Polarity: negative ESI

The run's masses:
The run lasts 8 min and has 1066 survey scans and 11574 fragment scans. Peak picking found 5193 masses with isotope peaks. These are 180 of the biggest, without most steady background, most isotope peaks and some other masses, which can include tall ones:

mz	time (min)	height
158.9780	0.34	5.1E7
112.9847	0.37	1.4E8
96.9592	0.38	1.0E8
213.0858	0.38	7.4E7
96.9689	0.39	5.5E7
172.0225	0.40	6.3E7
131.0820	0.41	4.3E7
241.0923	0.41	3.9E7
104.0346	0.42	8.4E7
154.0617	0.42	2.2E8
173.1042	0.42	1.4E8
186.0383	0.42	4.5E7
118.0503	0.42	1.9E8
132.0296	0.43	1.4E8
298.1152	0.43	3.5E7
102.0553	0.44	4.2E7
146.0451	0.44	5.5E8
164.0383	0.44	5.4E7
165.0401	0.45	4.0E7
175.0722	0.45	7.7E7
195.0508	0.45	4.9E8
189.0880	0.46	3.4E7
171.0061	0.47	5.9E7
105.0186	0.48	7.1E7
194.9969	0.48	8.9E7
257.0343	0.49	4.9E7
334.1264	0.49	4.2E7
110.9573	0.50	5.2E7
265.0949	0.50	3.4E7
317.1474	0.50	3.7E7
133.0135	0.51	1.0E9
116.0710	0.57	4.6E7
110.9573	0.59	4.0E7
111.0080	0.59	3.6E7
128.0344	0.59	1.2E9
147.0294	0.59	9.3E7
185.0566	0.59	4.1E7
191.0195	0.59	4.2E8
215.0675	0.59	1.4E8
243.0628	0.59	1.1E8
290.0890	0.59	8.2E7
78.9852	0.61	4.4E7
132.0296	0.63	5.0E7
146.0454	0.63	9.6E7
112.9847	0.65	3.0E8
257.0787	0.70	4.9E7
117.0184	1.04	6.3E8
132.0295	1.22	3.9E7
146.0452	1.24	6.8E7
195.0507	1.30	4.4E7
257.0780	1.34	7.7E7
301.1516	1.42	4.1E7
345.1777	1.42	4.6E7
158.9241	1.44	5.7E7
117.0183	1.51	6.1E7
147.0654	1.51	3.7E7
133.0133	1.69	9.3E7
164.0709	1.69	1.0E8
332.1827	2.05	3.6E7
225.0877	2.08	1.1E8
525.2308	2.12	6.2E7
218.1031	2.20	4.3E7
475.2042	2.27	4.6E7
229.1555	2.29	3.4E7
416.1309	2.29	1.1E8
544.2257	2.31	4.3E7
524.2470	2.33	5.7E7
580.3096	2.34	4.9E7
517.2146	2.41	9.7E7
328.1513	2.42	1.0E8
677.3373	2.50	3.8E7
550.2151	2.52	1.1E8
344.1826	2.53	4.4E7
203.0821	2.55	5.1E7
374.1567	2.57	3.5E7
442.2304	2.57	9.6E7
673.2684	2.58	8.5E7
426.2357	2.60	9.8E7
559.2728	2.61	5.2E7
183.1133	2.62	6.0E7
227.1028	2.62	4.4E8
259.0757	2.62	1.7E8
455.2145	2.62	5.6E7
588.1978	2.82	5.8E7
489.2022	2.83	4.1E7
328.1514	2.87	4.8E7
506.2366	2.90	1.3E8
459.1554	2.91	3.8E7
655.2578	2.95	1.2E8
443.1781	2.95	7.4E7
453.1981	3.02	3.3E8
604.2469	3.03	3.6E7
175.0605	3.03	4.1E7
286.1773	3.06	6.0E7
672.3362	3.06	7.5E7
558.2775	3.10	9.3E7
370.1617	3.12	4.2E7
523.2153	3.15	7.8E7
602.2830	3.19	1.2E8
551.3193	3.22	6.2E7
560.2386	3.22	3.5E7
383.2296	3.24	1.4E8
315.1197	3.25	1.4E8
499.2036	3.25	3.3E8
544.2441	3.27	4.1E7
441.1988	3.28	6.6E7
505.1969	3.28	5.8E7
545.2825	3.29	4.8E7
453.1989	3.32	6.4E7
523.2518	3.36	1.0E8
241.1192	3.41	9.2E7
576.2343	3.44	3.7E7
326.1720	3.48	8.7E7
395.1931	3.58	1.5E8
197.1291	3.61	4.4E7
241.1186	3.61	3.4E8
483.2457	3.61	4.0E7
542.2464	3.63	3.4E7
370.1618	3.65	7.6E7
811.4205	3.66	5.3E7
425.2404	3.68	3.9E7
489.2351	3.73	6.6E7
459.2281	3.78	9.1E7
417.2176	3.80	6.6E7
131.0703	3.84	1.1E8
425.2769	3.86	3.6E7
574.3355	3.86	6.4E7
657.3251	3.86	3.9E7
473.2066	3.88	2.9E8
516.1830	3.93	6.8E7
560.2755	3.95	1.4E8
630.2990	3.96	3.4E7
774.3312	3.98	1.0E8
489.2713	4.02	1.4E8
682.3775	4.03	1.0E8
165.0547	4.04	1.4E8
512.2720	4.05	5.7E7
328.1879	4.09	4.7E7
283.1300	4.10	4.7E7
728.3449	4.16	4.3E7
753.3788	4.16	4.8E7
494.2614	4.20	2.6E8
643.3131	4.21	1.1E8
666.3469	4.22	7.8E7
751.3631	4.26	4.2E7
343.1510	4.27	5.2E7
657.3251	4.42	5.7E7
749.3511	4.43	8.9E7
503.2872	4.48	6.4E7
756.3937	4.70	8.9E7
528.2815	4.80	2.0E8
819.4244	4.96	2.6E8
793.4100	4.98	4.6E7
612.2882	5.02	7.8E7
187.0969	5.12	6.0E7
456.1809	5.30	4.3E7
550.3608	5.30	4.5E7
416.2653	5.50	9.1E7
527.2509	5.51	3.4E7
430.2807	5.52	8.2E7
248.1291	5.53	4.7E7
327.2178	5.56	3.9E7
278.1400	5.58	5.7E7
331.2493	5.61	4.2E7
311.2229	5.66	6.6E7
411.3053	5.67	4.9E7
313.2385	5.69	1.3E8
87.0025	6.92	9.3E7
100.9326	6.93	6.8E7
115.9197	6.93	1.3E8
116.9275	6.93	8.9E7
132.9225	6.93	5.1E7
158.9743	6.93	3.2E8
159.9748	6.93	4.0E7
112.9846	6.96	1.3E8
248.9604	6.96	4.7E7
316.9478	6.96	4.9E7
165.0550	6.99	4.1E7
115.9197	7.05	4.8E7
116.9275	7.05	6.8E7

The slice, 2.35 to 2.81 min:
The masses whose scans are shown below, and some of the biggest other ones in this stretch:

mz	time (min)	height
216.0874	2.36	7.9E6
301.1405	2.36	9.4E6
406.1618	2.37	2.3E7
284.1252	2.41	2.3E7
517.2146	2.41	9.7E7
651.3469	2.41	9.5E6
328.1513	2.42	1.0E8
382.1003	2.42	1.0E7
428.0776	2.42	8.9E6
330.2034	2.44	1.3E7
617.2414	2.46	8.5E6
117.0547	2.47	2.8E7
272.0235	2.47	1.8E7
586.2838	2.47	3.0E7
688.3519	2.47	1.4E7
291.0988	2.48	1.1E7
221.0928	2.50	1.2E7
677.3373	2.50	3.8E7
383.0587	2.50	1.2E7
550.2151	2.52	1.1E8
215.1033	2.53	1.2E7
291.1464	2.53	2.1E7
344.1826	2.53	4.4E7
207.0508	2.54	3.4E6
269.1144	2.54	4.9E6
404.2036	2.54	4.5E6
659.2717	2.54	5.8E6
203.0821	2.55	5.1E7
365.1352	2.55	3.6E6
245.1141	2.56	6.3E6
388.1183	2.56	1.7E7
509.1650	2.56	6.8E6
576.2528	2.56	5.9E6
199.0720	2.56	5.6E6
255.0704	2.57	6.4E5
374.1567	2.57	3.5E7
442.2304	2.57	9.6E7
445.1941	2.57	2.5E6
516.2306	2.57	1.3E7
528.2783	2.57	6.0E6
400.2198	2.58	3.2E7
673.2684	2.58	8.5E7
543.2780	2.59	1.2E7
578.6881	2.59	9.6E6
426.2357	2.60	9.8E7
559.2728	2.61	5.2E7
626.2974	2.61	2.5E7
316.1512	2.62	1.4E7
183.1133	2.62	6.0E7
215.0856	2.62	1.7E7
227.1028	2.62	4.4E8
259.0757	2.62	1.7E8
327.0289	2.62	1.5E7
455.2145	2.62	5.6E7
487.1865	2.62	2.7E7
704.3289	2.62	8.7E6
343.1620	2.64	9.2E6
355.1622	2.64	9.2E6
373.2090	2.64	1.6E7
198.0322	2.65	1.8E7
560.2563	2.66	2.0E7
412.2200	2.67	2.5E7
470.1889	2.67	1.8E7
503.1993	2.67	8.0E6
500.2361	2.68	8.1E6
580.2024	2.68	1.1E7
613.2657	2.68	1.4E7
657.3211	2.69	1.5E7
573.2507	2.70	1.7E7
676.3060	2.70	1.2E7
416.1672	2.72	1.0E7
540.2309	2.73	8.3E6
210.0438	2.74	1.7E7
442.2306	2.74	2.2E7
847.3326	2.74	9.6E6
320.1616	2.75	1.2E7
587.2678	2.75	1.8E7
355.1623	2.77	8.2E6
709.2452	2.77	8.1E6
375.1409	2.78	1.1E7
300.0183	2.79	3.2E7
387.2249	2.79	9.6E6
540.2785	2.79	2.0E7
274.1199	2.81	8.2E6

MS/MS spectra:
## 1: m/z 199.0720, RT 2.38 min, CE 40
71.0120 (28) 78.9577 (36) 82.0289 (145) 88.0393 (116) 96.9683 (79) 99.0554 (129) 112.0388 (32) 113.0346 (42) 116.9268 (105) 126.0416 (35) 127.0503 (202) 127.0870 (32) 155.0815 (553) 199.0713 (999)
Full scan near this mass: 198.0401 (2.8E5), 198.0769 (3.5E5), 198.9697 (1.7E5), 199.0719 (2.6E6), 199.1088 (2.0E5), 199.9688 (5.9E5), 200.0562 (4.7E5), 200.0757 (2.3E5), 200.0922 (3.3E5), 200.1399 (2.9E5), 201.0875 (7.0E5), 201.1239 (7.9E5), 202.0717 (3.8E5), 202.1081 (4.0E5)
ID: Ion formula C8H11N2O4-; adduct and structure open.
Peak formulas, by exact mass:
  71.0120 C3H3O2-
  82.0289 C4H4NO-
  88.0393 C3H6NO2-
  99.0554 C4H7N2O-
  112.0388 C5H6NO2-
  113.0346 C4H5N2O2-
  127.0503 C5H7N2O2-
  127.0870 C6H11N2O-
  155.0815 C7H11N2O2-
  199.0713 C8H11N2O4- (precursor)

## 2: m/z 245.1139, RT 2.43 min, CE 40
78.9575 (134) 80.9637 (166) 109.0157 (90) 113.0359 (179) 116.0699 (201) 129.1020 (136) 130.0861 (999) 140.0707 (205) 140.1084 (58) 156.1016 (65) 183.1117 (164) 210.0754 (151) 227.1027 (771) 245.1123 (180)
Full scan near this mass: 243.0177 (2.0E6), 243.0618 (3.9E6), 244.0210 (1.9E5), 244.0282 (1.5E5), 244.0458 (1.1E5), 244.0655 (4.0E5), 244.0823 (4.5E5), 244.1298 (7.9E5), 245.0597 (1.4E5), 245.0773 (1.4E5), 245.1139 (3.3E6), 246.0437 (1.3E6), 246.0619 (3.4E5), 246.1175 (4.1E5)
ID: Ion C10H17N2O5-, likely [M-H]- of C10H18N2O5; structure open.
Candidates for C10H18N2O5 [M-H]-, with the chance of each:
  Asp-Ile, CCC(C)C(NC(=O)C(N)CC(=O)O)C(=O)O 0.15
  other 0.85
Peak formulas, by exact mass:
  113.0359 C4H5N2O2-
  116.0699 C5H10NO2-
  129.1020 C6H13N2O-
  130.0861 C6H12NO2-
  140.0707 C7H10NO2-
  156.1016 C8H14NO2-
  183.1117 C9H15N2O2-
  210.0754 C10H12NO4-
  227.1027 C10H15N2O4-
  245.1123 C10H17N2O5- (precursor)

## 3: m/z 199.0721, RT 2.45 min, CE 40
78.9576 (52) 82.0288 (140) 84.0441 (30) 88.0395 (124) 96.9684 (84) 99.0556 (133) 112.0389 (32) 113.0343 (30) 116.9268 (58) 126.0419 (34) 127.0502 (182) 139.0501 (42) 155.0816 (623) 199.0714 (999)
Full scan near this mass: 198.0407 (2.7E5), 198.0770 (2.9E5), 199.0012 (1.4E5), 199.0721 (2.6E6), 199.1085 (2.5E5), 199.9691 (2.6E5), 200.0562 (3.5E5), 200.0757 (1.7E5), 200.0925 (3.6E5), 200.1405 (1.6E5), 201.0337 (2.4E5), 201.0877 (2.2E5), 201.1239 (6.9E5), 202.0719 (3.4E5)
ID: Ion formula C8H11N2O4-; adduct and structure open.
Peak formulas, by exact mass:
  82.0288 C4H4NO-
  84.0441 C4H6NO-
  88.0395 C3H6NO2-
  99.0556 C4H7N2O-
  112.0389 C5H6NO2-
  113.0343 C4H5N2O2-
  127.0502 C5H7N2O2-
  139.0501 C6H7N2O2-
  155.0816 C7H11N2O2-
  199.0714 C8H11N2O4- (precursor)

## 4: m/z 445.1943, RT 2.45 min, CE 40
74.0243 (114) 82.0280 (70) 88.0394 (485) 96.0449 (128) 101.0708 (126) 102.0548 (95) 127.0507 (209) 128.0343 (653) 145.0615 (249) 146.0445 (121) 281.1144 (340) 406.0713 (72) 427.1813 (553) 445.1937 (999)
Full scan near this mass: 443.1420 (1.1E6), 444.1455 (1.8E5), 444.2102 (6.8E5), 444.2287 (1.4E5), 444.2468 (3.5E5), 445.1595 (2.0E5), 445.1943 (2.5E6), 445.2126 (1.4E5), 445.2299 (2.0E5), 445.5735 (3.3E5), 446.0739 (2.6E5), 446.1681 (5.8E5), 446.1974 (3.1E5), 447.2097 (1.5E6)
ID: Neutral losses: H2O to 427.1813. Small ions: 128.0343 C5H6NO3-, 102.0548 C4H8NO2-, 101.0708 C4H9N2O-, 88.0394 C3H6NO2-, 74.0243 C2H4NO2-. Ranked ion formulas (unconfirmed): C18H29N4O9-, score 0.34; C19H25N8O5-, score 0.11.

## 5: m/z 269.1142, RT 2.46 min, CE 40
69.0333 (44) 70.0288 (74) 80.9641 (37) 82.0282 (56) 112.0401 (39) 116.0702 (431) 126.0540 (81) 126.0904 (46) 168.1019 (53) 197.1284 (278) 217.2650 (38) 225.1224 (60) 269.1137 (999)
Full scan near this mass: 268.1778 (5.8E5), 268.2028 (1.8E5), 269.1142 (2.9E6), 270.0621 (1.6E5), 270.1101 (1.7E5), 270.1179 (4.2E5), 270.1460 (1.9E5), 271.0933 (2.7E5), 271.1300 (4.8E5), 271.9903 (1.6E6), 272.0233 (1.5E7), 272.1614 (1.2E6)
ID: Ion C12H17N2O5-, likely [M-H]- of C12H18N2O5; structure open. Likely class: Carboxylic acids and derivatives.
Peak formulas, by exact mass:
  69.0333 C4H5O-
  70.0288 C3H4NO-
  82.0282 C4H4NO-
  112.0401 C5H6NO2-
  116.0702 C5H10NO2-
  126.0540 C6H8NO2-
  126.0904 C7H12NO-
  168.1019 C9H14NO2-
  197.1284 C10H17N2O2-
  225.1224 C11H17N2O3-
  269.1137 C12H17N2O5- (precursor)

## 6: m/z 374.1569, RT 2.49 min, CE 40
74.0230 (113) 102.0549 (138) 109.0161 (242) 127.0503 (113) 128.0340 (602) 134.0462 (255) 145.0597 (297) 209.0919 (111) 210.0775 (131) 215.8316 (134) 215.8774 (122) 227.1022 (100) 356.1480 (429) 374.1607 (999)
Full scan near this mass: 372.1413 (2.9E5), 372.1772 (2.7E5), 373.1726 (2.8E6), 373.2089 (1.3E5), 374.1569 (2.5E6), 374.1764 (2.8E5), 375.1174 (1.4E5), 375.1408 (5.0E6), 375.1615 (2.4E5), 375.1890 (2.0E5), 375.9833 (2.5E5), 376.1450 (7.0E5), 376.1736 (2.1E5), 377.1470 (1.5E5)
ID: Small ions: 145.0597 C5H9N2O3-, 128.0340 C5H6NO3-, 102.0549 C4H8NO2-, 74.0230 C2H4NO2-.

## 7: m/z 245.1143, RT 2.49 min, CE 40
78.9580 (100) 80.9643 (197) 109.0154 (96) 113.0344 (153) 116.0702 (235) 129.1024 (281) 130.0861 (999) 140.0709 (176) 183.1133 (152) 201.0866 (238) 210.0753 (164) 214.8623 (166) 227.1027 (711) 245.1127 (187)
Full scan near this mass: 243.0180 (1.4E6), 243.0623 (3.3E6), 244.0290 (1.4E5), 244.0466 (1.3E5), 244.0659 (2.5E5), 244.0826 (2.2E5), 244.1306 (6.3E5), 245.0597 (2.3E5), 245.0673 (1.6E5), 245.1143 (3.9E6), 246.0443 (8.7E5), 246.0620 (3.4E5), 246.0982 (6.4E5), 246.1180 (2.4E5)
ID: Ion C10H17N2O5-, likely [M-H]- of C10H18N2O5; structure open.
Candidates for C10H18N2O5 [M-H]-, with the chance of each:
  Asp-Ile, CCC(C)C(NC(=O)C(N)CC(=O)O)C(=O)O 0.15
  other 0.85
Peak formulas, by exact mass:
  113.0344 C4H5N2O2-
  116.0702 C5H10NO2-
  129.1024 C6H13N2O-
  130.0861 C6H12NO2-
  140.0709 C7H10NO2-
  183.1133 C9H15N2O2-
  201.0866 C8H13N2O4-
  210.0753 C10H12NO4-
  227.1027 C10H15N2O4-
  245.1127 C10H17N2O5- (precursor)

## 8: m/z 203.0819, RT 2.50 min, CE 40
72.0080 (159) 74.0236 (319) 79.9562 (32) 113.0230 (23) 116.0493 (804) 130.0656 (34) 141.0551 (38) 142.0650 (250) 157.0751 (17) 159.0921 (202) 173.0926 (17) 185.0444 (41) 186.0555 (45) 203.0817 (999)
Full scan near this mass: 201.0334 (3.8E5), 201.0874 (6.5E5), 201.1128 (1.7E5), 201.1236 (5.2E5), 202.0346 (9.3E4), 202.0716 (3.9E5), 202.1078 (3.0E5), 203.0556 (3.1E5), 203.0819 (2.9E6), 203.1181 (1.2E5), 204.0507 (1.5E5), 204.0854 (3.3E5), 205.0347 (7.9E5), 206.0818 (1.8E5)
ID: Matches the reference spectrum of Tryptophan. Formula C11H12N2O2, ion [M-H]-, structure NC(Cc1c[nH]c2ccccc12)C(=O)O.
Peak formulas, by exact mass:
  72.0080 C2H2NO2-
  74.0236 C2H4NO2- glycinate
  116.0493 C8H6N-
  130.0656 C9H8N-
  142.0650 C10H8N-
  157.0751 C10H9N2-
  159.0921 C10H11N2-
  186.0555 C11H8NO2-
  203.0817 C11H11N2O2- (precursor)

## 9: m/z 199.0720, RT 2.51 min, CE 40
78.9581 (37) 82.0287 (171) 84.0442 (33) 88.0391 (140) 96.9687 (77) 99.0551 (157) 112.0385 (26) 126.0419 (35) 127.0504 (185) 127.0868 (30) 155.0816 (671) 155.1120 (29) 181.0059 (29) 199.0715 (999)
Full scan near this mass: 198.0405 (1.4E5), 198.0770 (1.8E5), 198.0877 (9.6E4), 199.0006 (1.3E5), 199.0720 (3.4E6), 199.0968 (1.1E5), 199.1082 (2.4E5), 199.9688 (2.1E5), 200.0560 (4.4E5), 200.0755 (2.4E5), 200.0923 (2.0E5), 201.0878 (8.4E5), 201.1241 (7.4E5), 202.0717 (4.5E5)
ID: Ion formula C8H11N2O4-; adduct and structure open.
Peak formulas, by exact mass:
  82.0287 C4H4NO-
  84.0442 C4H6NO-
  88.0391 C3H6NO2-
  99.0551 C4H7N2O-
  127.0504 C5H7N2O2-
  127.0868 C6H11N2O-
  155.0816 C7H11N2O2-
  199.0715 C8H11N2O4- (precursor)

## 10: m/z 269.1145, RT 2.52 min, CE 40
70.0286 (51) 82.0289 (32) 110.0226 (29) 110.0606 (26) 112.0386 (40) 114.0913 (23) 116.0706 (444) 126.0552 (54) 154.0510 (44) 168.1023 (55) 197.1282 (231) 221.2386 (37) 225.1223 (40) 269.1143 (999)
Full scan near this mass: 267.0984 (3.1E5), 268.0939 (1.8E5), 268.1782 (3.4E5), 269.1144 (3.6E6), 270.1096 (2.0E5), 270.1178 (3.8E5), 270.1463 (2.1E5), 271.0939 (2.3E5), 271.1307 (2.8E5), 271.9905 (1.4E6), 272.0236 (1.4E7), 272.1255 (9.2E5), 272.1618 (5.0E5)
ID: Ion C12H17N2O5-, likely [M-H]- of C12H18N2O5; structure open. Likely class: Carboxylic acids and derivatives.
Peak formulas, by exact mass:
  70.0286 C3H4NO-
  82.0289 C4H4NO-
  110.0226 C5H4NO2-
  110.0606 C6H8NO-
  112.0386 C5H6NO2-
  114.0913 C6H12NO-
  116.0706 C5H10NO2-
  126.0552 C6H8NO2-
  154.0510 C7H8NO3-
  168.1023 C9H14NO2-
  197.1282 C10H17N2O2-
  225.1223 C11H17N2O3-
  269.1143 C12H17N2O5- (precursor)

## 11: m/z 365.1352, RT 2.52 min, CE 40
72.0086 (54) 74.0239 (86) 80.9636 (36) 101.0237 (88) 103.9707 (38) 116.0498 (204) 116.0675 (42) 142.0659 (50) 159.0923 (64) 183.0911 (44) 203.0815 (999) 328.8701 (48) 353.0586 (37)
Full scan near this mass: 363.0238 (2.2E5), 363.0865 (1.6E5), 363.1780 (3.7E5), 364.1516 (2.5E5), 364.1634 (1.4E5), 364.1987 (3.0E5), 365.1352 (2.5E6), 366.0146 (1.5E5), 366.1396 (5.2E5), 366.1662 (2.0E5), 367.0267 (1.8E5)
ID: Ion C17H21N2O7-, likely [M-H]- of C17H22N2O7; structure open.
Candidates for C17H22N2O7 [M-H]-, with the chance of each:
  1-beta-D-Glucopyranosyl-L-tryptophan, NC(Cc1cn(C2OC(CO)C(O)C(O)C2O)c2ccccc12)C(=O)O 0.07
  N-(1-Deoxy-1-fructosyl)tryptophan, O=C(O)C(Cc1c[nH]c2ccccc12)NCC1(O)OC(CO)C(O)C1O 0.05
  NC(Cc1c[nH]c2ccccc12)C(=O)OCC1OC(O)C(O)C(O)C1O 0.05
  NC(Cc1c[nH]c2ccccc12)C(=O)OCC1OC(O)(CO)C(O)C1O 0.03
  NC(Cc1c[nH]c2ccccc12)C(=O)OC1C(O)OC(CO)C(O)C1O 0.03
  other 0.77
Peak formulas, by exact mass:
  72.0086 C2H2NO2-
  74.0239 C2H4NO2-
  101.0237 C4H5O3-
  116.0498 C8H6N-
  142.0659 C10H8N-
  159.0923 C10H11N2-
  183.0911 C12H11N2-
  203.0815 C11H11N2O2-

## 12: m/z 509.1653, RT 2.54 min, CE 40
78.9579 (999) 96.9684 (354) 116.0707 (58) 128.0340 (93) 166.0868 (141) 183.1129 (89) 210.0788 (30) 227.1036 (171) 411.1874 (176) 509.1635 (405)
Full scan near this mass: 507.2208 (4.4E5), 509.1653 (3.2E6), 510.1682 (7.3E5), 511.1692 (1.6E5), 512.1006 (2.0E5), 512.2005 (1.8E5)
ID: Neutral losses: H3PO4 to 411.1874. Small ions: 128.0340 C5H6NO3-, 116.0707 C5H10NO2-.

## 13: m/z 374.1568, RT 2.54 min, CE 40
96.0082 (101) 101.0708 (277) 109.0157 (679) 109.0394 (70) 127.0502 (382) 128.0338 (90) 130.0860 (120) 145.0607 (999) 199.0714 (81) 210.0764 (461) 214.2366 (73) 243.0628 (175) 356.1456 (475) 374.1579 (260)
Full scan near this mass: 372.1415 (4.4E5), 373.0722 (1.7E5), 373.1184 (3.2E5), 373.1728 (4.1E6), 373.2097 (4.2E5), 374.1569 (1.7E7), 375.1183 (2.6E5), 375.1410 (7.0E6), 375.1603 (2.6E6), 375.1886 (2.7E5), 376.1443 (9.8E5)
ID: Ion formula C15H24N3O8-; adduct and structure open.
Peak formulas, by exact mass:
  96.0082 C4H2NO2-
  101.0708 C4H9N2O-
  109.0394 C5H5N2O-
  127.0502 C5H7N2O2-
  128.0338 C5H6NO3-
  130.0860 C6H12NO2-
  145.0607 C5H9N2O3-
  199.0714 C8H11N2O4-
  210.0764 C10H12NO4-
  356.1456 C15H22N3O7-
  374.1579 C15H24N3O8- (precursor)

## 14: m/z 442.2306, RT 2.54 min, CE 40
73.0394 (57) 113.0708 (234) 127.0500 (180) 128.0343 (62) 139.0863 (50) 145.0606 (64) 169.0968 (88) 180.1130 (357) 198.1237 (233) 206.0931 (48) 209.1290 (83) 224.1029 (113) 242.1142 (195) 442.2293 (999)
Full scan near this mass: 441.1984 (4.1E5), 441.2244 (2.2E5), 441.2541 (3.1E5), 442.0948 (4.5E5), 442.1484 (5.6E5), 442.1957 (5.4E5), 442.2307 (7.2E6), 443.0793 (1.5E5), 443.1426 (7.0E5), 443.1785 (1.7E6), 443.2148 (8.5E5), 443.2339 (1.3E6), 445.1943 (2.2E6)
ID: Small ions: 128.0343 C5H6NO3-, 113.0708 C5H9N2O-, 73.0394 C2H5N2O-. Ranked ion formulas (unconfirmed): C19H32N5O7-, score 0.39; C24H32N3O5-, score 0.11.

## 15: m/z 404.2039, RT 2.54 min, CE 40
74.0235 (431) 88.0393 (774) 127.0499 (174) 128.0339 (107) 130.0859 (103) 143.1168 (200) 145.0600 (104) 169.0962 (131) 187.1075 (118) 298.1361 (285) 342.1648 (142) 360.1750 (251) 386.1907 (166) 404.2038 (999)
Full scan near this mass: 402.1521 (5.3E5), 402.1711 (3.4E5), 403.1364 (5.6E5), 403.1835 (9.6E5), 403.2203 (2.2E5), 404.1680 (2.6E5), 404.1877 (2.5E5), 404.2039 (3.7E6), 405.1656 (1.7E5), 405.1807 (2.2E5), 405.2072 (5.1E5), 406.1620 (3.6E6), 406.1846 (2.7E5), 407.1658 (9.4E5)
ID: Ion formula probably C17H30N3O8-. Another ion of the same compound would help confirm this.
Peak formulas, by exact mass:
  74.0235 C2H4NO2-
  88.0393 C3H6NO2-
  127.0499 C5H7N2O2-
  128.0339 C5H6NO3-
  130.0859 C6H12NO2-
  143.1168 C7H15N2O-
  145.0600 C5H9N2O3-
  169.0962 C8H13N2O2-
  187.1075 C8H15N2O3-
  342.1648 C15H24N3O6-
  360.1750 C15H26N3O7-
  386.1907 C17H28N3O7-
  404.2038 C17H30N3O8- (precursor)

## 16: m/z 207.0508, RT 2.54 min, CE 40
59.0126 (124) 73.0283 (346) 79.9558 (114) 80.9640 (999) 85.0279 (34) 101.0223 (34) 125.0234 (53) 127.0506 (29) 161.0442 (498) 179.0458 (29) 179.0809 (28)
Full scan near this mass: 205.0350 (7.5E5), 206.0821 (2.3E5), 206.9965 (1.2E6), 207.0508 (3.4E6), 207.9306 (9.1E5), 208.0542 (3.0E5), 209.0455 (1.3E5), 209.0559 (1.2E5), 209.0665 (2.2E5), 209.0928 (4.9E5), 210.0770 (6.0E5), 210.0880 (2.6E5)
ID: Ion formula C7H11O7-; adduct and structure open.

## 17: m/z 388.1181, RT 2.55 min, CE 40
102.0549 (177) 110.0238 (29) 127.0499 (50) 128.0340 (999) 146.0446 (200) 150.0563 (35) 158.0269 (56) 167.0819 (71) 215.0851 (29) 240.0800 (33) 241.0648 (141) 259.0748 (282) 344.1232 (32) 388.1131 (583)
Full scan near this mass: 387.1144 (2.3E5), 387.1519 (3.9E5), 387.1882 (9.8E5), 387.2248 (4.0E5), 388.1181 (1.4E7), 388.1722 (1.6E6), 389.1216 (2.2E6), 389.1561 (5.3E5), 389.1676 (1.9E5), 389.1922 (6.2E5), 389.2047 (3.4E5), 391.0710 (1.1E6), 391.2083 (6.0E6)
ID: Ion formula probably C15H22N3O7S-.
Peak formulas, by exact mass:
  102.0549 C4H8NO2-
  127.0499 C5H7N2O2-
  128.0340 C5H6NO3-
  146.0446 C5H8NO4-
  158.0269 C6H8NO2S-
  167.0819 C8H11N2O2-
  241.0648 C10H13N2O3S-
  259.0748 C10H15N2O4S-
  388.1131 C15H22N3O7S- (precursor)

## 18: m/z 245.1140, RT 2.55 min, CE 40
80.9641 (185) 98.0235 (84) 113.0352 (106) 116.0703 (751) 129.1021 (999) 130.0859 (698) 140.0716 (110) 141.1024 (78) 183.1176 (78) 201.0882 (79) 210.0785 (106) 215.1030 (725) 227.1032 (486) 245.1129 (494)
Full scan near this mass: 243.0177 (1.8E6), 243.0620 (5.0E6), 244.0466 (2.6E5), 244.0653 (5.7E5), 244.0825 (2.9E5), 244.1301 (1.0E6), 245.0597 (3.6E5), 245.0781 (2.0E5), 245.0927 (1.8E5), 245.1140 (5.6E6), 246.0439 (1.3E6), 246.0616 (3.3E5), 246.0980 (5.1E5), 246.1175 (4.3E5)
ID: Ion C10H17N2O5-, likely [M-H]- of C10H18N2O5; structure open. Likely class: Carboxylic acids and derivatives.
Candidates for C10H18N2O5 [M-H]-, with the chance of each:
  CC(=O)NC(CO)C(=O)NC(C(=O)O)C(C)C (in silico) 0.19
  other 0.81
Peak formulas, by exact mass:
  98.0235 C4H4NO2-
  113.0352 C4H5N2O2-
  116.0703 C5H10NO2-
  129.1021 C6H13N2O-
  130.0859 C6H12NO2-
  140.0716 C7H10NO2-
  141.1024 C7H13N2O-
  215.1030 C9H15N2O4-
  227.1032 C10H15N2O4-
  245.1129 C10H17N2O5- (precursor)

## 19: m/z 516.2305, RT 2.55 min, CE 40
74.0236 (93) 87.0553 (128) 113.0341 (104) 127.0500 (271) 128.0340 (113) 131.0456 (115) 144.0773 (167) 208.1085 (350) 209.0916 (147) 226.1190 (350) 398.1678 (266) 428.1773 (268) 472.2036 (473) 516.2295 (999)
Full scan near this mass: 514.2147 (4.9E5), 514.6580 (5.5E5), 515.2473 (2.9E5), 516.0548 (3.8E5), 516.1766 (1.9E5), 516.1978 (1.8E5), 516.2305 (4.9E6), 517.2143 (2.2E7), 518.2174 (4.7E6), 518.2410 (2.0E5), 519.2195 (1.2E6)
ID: Small ions: 128.0340 C5H6NO3-, 113.0341 C4H5N2O2-, 87.0553 C3H7N2O-, 74.0236 C2H4NO2-.

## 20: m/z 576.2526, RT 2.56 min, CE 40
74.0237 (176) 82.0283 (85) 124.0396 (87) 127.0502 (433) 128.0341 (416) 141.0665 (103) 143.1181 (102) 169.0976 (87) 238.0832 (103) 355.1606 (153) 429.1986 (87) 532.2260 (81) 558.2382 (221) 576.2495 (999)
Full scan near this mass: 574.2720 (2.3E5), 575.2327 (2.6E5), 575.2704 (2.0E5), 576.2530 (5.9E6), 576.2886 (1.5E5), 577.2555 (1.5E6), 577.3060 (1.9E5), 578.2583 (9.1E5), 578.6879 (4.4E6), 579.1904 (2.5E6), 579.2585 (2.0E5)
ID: Neutral losses: H2O to 558.2382. Small ions: 128.0341 C5H6NO3-, 74.0237 C2H4NO2-. Ranked ion formulas (unconfirmed): C28H38N3O10-, score 0.09; C32H38N3O5S-, score 0.09.

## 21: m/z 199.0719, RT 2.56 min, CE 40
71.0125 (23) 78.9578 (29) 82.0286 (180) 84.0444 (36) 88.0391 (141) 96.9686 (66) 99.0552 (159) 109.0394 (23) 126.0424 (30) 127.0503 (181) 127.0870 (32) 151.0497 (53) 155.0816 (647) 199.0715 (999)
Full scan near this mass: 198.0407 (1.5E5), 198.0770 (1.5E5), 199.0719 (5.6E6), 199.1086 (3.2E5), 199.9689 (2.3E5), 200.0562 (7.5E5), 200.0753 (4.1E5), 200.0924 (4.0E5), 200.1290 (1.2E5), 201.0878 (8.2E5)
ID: Tentatively 2-[[(2S)-5-oxopyrrolidine-2-carbonyl]amino]propanoic acid, CC(NC(=O)C1CCC(=O)N1)C(=O)O or a related isomer (C8H12N2O4, [M-H]-). Likely class: Carboxylic acids and derivatives.
Peak formulas, by exact mass:
  82.0286 C4H4NO-
  84.0444 C4H6NO-
  88.0391 C3H6NO2-
  99.0552 C4H7N2O-
  127.0503 C5H7N2O2-
  127.0870 C6H11N2O-
  151.0497 C7H7N2O2-
  155.0816 C7H11N2O2-
  199.0715 C8H11N2O4- (precursor)

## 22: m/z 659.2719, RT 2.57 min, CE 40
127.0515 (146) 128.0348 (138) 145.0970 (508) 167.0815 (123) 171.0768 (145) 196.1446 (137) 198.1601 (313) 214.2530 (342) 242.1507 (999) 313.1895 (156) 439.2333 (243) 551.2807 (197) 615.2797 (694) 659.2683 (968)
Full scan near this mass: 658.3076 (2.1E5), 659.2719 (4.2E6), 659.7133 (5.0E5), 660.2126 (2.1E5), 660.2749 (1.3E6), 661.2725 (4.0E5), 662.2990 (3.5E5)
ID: Neutral losses: CO2 to 615.2797.

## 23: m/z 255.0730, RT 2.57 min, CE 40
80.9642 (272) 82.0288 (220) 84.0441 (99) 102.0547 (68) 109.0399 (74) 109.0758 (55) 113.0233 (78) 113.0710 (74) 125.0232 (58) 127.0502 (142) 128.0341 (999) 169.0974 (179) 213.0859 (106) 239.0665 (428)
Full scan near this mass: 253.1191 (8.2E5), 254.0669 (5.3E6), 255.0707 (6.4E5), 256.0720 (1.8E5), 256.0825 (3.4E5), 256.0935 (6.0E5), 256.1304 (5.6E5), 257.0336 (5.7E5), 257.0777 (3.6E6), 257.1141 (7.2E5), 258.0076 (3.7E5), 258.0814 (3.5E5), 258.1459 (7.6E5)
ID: Small ions: 128.0341 C5H6NO3-, 113.0710 C5H9N2O-, 113.0233 C5H5O3-, 102.0547 C4H8NO2-, 82.0288 C4H4NO-.

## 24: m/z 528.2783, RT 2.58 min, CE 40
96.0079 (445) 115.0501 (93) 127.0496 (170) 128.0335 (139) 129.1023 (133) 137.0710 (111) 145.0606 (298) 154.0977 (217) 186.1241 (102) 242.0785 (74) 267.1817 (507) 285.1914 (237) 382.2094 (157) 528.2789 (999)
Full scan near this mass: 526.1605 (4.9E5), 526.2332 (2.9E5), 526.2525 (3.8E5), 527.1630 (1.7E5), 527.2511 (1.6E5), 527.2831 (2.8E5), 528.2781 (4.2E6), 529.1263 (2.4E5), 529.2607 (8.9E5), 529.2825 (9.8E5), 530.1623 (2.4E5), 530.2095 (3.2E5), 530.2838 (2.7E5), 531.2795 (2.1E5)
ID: Ranked ion formulas (unconfirmed): C21H42N3O12-, score 0.14.

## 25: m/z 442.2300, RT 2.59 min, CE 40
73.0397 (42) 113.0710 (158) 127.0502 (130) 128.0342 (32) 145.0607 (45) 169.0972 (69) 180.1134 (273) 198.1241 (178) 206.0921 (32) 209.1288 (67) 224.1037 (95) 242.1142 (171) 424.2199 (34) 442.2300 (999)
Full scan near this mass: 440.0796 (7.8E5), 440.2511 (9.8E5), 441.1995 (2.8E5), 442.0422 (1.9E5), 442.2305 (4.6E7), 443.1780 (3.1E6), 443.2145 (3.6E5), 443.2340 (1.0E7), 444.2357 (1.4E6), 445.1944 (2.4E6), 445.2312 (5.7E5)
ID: Small ions: 128.0342 C5H6NO3-, 113.0710 C5H9N2O-, 73.0397 C2H5N2O-. Ranked ion formulas (unconfirmed): C19H32N5O7-, score 0.26.

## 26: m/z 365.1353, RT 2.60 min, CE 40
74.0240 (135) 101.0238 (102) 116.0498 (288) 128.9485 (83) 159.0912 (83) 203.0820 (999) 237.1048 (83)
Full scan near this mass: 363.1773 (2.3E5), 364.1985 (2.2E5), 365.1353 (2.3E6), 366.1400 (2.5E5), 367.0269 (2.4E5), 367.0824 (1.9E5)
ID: Ion C17H21N2O7-, likely [M-H]- of C17H22N2O7; structure open.
Candidates for C17H22N2O7 [M-H]-, with the chance of each:
  1-beta-D-Glucopyranosyl-L-tryptophan, NC(Cc1cn(C2OC(CO)C(O)C(O)C2O)c2ccccc12)C(=O)O 0.07
  N-(1-Deoxy-1-fructosyl)tryptophan, O=C(O)C(Cc1c[nH]c2ccccc12)NCC1(O)OC(CO)C(O)C1O 0.05
  NC(Cc1c[nH]c2ccccc12)C(=O)OCC1OC(O)C(O)C(O)C1O 0.05
  NC(Cc1c[nH]c2ccccc12)C(=O)OCC1OC(O)(CO)C(O)C1O 0.03
  NC(Cc1c[nH]c2ccccc12)C(=O)OC1C(O)OC(CO)C(O)C1O 0.03
  other 0.77
Peak formulas, by exact mass:
  74.0240 C2H4NO2-
  101.0238 C4H5O3-
  116.0498 C8H6N-
  159.0912 C10H11N2-
  203.0820 C11H11N2O2-

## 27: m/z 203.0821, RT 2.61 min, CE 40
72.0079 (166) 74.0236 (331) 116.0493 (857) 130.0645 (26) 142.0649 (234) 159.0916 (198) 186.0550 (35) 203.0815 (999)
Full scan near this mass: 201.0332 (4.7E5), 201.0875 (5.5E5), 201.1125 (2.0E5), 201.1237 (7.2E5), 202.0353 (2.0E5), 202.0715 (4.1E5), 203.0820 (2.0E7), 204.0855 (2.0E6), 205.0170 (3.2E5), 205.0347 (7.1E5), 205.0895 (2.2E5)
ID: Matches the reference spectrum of Tryptophan. Formula C11H12N2O2, ion [M-H]-, structure NC(Cc1c[nH]c2ccccc12)C(=O)O.
Peak formulas, by exact mass:
  72.0079 C2H2NO2-
  74.0236 C2H4NO2- glycinate
  116.0493 C8H6N-
  130.0645 C9H8N-
  142.0649 C10H8N-
  159.0916 C10H11N2-
  186.0550 C11H8NO2-
  203.0815 C11H11N2O2- (precursor)

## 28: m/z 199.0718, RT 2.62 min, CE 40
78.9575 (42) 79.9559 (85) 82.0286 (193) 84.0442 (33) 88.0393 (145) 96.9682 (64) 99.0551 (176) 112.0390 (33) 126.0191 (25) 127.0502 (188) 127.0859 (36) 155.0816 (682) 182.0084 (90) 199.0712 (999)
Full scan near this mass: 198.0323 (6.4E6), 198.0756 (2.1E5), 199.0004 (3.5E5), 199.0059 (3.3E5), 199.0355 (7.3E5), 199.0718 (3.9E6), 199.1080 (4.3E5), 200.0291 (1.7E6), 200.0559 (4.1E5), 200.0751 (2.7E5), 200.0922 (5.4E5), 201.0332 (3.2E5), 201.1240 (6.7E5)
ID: Ion formula C8H11N2O4-; adduct and structure open.
Peak formulas, by exact mass:
  82.0286 C4H4NO-
  84.0442 C4H6NO-
  88.0393 C3H6NO2-
  99.0551 C4H7N2O-
  112.0390 C5H6NO2-
  127.0502 C5H7N2O2-
  127.0859 C6H11N2O-
  155.0816 C7H11N2O2-
  199.0712 C8H11N2O4- (precursor)

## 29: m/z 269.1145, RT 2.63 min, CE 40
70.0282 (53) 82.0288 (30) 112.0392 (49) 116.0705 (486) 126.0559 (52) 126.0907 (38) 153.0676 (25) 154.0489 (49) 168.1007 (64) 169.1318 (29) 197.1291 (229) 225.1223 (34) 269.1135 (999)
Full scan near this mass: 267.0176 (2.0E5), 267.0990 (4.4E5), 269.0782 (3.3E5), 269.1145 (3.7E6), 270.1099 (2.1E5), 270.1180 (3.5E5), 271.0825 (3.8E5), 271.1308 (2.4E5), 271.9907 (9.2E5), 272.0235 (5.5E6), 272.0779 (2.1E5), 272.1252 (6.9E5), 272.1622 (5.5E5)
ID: Ion C12H17N2O5-, likely [M-H]- of C12H18N2O5; structure open.
Peak formulas, by exact mass:
  70.0282 C3H4NO-
  82.0288 C4H4NO-
  112.0392 C5H6NO2-
  116.0705 C5H10NO2-
  126.0559 C6H8NO2-
  126.0907 C7H12NO-
  154.0489 C7H8NO3-
  168.1007 C9H14NO2-
  169.1318 C9H17N2O-
  197.1291 C10H17N2O2-
  225.1223 C11H17N2O3-
  269.1135 C12H17N2O5- (precursor)

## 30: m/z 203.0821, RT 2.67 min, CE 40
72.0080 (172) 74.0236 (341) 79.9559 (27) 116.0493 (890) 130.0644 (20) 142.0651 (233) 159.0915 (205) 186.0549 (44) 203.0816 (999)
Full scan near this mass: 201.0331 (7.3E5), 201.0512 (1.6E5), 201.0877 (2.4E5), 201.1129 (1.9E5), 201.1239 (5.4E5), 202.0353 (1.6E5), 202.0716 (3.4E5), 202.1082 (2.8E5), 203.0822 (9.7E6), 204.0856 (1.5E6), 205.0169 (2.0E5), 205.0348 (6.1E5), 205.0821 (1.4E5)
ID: Tryptophan, C11H12N2O2, [M-H]-, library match (level 2). SMILES NC(Cc1c[nH]c2ccccc12)C(=O)O.
Peak formulas, by exact mass:
  72.0080 C2H2NO2-
  74.0236 C2H4NO2- glycinate
  116.0493 C8H6N-
  130.0644 C9H8N-
  142.0651 C10H8N-
  159.0915 C10H11N2-
  186.0549 C11H8NO2-
  203.0816 C11H11N2O2- (precursor)

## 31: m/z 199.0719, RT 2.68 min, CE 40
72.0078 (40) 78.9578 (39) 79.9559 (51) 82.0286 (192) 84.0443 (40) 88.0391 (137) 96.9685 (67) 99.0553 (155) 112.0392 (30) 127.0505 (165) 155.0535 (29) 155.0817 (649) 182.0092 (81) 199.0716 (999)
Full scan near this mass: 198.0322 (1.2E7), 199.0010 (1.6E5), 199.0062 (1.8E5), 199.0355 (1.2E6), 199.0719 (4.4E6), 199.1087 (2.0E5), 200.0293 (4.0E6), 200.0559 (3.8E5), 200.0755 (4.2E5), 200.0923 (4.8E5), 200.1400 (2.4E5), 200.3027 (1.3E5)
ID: Ion formula C8H11N2O4-; adduct and structure open.
Peak formulas, by exact mass:
  72.0078 C2H2NO2-
  82.0286 C4H4NO-
  84.0443 C4H6NO-
  88.0391 C3H6NO2-
  99.0553 C4H7N2O-
  112.0392 C5H6NO2-
  127.0505 C5H7N2O2-
  155.0817 C7H11N2O2-
  199.0716 C8H11N2O4- (precursor)

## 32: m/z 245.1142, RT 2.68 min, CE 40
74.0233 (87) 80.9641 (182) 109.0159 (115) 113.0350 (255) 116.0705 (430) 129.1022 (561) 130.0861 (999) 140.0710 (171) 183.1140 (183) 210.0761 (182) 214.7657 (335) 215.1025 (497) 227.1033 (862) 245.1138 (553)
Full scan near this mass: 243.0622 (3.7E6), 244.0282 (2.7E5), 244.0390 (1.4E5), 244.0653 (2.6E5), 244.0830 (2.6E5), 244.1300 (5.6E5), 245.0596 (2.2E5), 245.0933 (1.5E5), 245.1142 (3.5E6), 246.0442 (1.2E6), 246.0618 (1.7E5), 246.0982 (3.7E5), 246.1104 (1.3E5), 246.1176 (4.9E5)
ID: Ion C10H17N2O5-, likely [M-H]- of C10H18N2O5; structure open.
Candidates for C10H18N2O5 [M-H]-, with the chance of each:
  CC(=O)NC(CO)C(=O)NC(C(=O)O)C(C)C (in silico) 0.19
  other 0.81
Peak formulas, by exact mass:
  74.0233 C2H4NO2-
  113.0350 C4H5N2O2-
  116.0705 C5H10NO2-
  129.1022 C6H13N2O-
  130.0861 C6H12NO2-
  140.0710 C7H10NO2-
  210.0761 C10H12NO4-
  215.1025 C9H15N2O4-
  227.1033 C10H15N2O4-
  245.1138 C10H17N2O5- (precursor)

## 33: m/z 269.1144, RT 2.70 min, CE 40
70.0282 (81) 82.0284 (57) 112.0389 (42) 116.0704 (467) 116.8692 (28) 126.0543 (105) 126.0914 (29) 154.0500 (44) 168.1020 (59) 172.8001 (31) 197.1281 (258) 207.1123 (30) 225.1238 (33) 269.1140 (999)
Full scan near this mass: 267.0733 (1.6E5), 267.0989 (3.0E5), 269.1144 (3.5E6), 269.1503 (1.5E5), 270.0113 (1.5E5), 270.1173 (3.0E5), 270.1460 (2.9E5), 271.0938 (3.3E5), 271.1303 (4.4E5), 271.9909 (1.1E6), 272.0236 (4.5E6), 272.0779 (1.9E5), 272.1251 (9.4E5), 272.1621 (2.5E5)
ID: Ion C12H17N2O5-, likely [M-H]- of C12H18N2O5; structure open.
Peak formulas, by exact mass:
  70.0282 C3H4NO-
  82.0284 C4H4NO-
  112.0389 C5H6NO2-
  116.0704 C5H10NO2-
  126.0543 C6H8NO2-
  126.0914 C7H12NO-
  154.0500 C7H8NO3-
  168.1020 C9H14NO2-
  197.1281 C10H17N2O2-
  207.1123 C11H15N2O2-
  225.1238 C11H17N2O3-
  269.1140 C12H17N2O5- (precursor)

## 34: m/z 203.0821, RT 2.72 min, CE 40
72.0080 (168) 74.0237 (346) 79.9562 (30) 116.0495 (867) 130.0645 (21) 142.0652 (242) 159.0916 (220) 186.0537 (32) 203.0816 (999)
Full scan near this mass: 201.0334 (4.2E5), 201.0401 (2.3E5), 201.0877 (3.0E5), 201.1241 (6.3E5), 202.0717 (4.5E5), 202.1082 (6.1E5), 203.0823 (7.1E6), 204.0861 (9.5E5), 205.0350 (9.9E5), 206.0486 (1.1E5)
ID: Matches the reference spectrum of Tryptophan. Formula C11H12N2O2, ion [M-H]-, structure NC(Cc1c[nH]c2ccccc12)C(=O)O. Regioisomers cannot be ruled out by MS2.
Peak formulas, by exact mass:
  72.0080 C2H2NO2-
  74.0237 C2H4NO2- glycinate
  116.0495 C8H6N-
  130.0645 C9H8N-
  142.0652 C10H8N-
  159.0916 C10H11N2-
  186.0537 C11H8NO2-
  203.0816 C11H11N2O2- (precursor)

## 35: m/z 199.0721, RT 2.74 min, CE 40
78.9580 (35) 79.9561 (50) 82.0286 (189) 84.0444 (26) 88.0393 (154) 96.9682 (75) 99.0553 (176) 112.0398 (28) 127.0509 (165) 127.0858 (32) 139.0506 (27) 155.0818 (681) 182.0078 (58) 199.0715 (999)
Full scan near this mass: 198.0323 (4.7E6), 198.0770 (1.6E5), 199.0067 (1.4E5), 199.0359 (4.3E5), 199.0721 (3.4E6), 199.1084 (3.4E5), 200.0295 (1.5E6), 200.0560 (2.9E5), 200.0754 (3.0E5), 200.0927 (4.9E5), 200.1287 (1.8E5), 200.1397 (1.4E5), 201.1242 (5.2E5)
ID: Ion formula C8H11N2O4-; adduct and structure open.
Peak formulas, by exact mass:
  82.0286 C4H4NO-
  88.0393 C3H6NO2-
  99.0553 C4H7N2O-
  112.0398 C5H6NO2-
  127.0509 C5H7N2O2-
  127.0858 C6H11N2O-
  155.0818 C7H11N2O2-
  199.0715 C8H11N2O4- (precursor)

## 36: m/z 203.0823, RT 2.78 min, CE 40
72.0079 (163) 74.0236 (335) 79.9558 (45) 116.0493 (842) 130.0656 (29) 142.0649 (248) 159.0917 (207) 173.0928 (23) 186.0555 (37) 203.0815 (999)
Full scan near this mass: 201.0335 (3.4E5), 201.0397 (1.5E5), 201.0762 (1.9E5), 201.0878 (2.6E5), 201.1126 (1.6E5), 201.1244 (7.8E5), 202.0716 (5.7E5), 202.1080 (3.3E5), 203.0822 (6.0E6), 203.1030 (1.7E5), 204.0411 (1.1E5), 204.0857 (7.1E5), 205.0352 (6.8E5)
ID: Putatively Tryptophan (C11H12N2O2, [M-H]-): NC(Cc1c[nH]c2ccccc12)C(=O)O.
Peak formulas, by exact mass:
  72.0079 C2H2NO2-
  74.0236 C2H4NO2- glycinate
  116.0493 C8H6N-
  130.0656 C9H8N-
  142.0649 C10H8N-
  159.0917 C10H11N2-
  186.0555 C11H8NO2-
  203.0815 C11H11N2O2- (precursor)

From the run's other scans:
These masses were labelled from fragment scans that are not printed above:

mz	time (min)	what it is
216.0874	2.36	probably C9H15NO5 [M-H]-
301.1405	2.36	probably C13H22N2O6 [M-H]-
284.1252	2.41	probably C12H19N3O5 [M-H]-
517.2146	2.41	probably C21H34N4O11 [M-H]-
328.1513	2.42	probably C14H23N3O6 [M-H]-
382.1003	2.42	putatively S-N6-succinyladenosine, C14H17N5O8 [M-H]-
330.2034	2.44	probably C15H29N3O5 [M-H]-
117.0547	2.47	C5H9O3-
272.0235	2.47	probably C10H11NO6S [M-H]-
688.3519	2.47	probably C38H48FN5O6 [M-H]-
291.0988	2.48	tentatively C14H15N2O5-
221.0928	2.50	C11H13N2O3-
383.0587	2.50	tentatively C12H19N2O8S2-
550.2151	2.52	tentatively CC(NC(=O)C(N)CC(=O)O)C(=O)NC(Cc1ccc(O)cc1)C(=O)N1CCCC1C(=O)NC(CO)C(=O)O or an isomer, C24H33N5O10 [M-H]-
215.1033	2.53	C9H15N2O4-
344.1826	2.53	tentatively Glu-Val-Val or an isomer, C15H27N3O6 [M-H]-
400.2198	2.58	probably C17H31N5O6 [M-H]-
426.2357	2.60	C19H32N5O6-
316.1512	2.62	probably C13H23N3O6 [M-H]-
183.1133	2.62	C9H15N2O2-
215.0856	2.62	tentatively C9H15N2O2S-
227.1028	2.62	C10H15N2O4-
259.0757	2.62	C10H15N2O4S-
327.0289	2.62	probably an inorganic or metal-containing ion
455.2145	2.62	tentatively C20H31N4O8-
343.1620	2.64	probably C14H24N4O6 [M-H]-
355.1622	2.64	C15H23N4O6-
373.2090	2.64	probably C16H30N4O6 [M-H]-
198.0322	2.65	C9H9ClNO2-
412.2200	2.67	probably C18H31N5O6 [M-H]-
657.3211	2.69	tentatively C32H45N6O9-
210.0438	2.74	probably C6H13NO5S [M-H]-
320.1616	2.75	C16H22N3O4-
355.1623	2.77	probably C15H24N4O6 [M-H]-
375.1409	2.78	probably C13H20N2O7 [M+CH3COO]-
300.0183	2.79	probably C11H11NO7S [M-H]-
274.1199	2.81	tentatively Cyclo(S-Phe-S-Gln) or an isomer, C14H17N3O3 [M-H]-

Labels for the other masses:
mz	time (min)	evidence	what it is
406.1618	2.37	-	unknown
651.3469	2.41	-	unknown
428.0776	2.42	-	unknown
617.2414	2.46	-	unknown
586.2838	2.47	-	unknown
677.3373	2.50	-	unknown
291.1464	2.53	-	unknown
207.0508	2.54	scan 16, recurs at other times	probably C7H11O7- (perhaps background, or a peak's tail)
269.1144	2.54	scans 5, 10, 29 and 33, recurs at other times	probably C12H18N2O5 [M-H]- (perhaps background, or a peak's tail)
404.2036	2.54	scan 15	tentatively C17H30N3O8-
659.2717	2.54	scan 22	unknown
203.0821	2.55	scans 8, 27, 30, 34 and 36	putatively Tryptophan, C11H12N2O2 [M-H]-
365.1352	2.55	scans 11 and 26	probably C17H22N2O7 [M-H]-
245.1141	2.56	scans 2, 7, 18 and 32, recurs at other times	probably C10H18N2O5 [M-H]- (perhaps background, or a peak's tail)
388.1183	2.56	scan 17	tentatively C15H22N3O7S-
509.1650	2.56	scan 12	unknown
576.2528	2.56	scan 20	unknown
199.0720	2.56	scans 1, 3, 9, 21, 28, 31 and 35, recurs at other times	tentatively 2-[[(2S)-5-oxopyrrolidine-2-carbonyl]amino]propanoic acid or an isomer, C8H12N2O4 [M-H]- (perhaps background, or a peak's tail)
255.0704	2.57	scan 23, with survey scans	probably an isotope peak of 254.0670
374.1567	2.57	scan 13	C15H24N3O8-
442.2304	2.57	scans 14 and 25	unknown
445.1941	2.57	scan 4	unknown
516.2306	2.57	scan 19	unknown
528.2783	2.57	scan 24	unknown
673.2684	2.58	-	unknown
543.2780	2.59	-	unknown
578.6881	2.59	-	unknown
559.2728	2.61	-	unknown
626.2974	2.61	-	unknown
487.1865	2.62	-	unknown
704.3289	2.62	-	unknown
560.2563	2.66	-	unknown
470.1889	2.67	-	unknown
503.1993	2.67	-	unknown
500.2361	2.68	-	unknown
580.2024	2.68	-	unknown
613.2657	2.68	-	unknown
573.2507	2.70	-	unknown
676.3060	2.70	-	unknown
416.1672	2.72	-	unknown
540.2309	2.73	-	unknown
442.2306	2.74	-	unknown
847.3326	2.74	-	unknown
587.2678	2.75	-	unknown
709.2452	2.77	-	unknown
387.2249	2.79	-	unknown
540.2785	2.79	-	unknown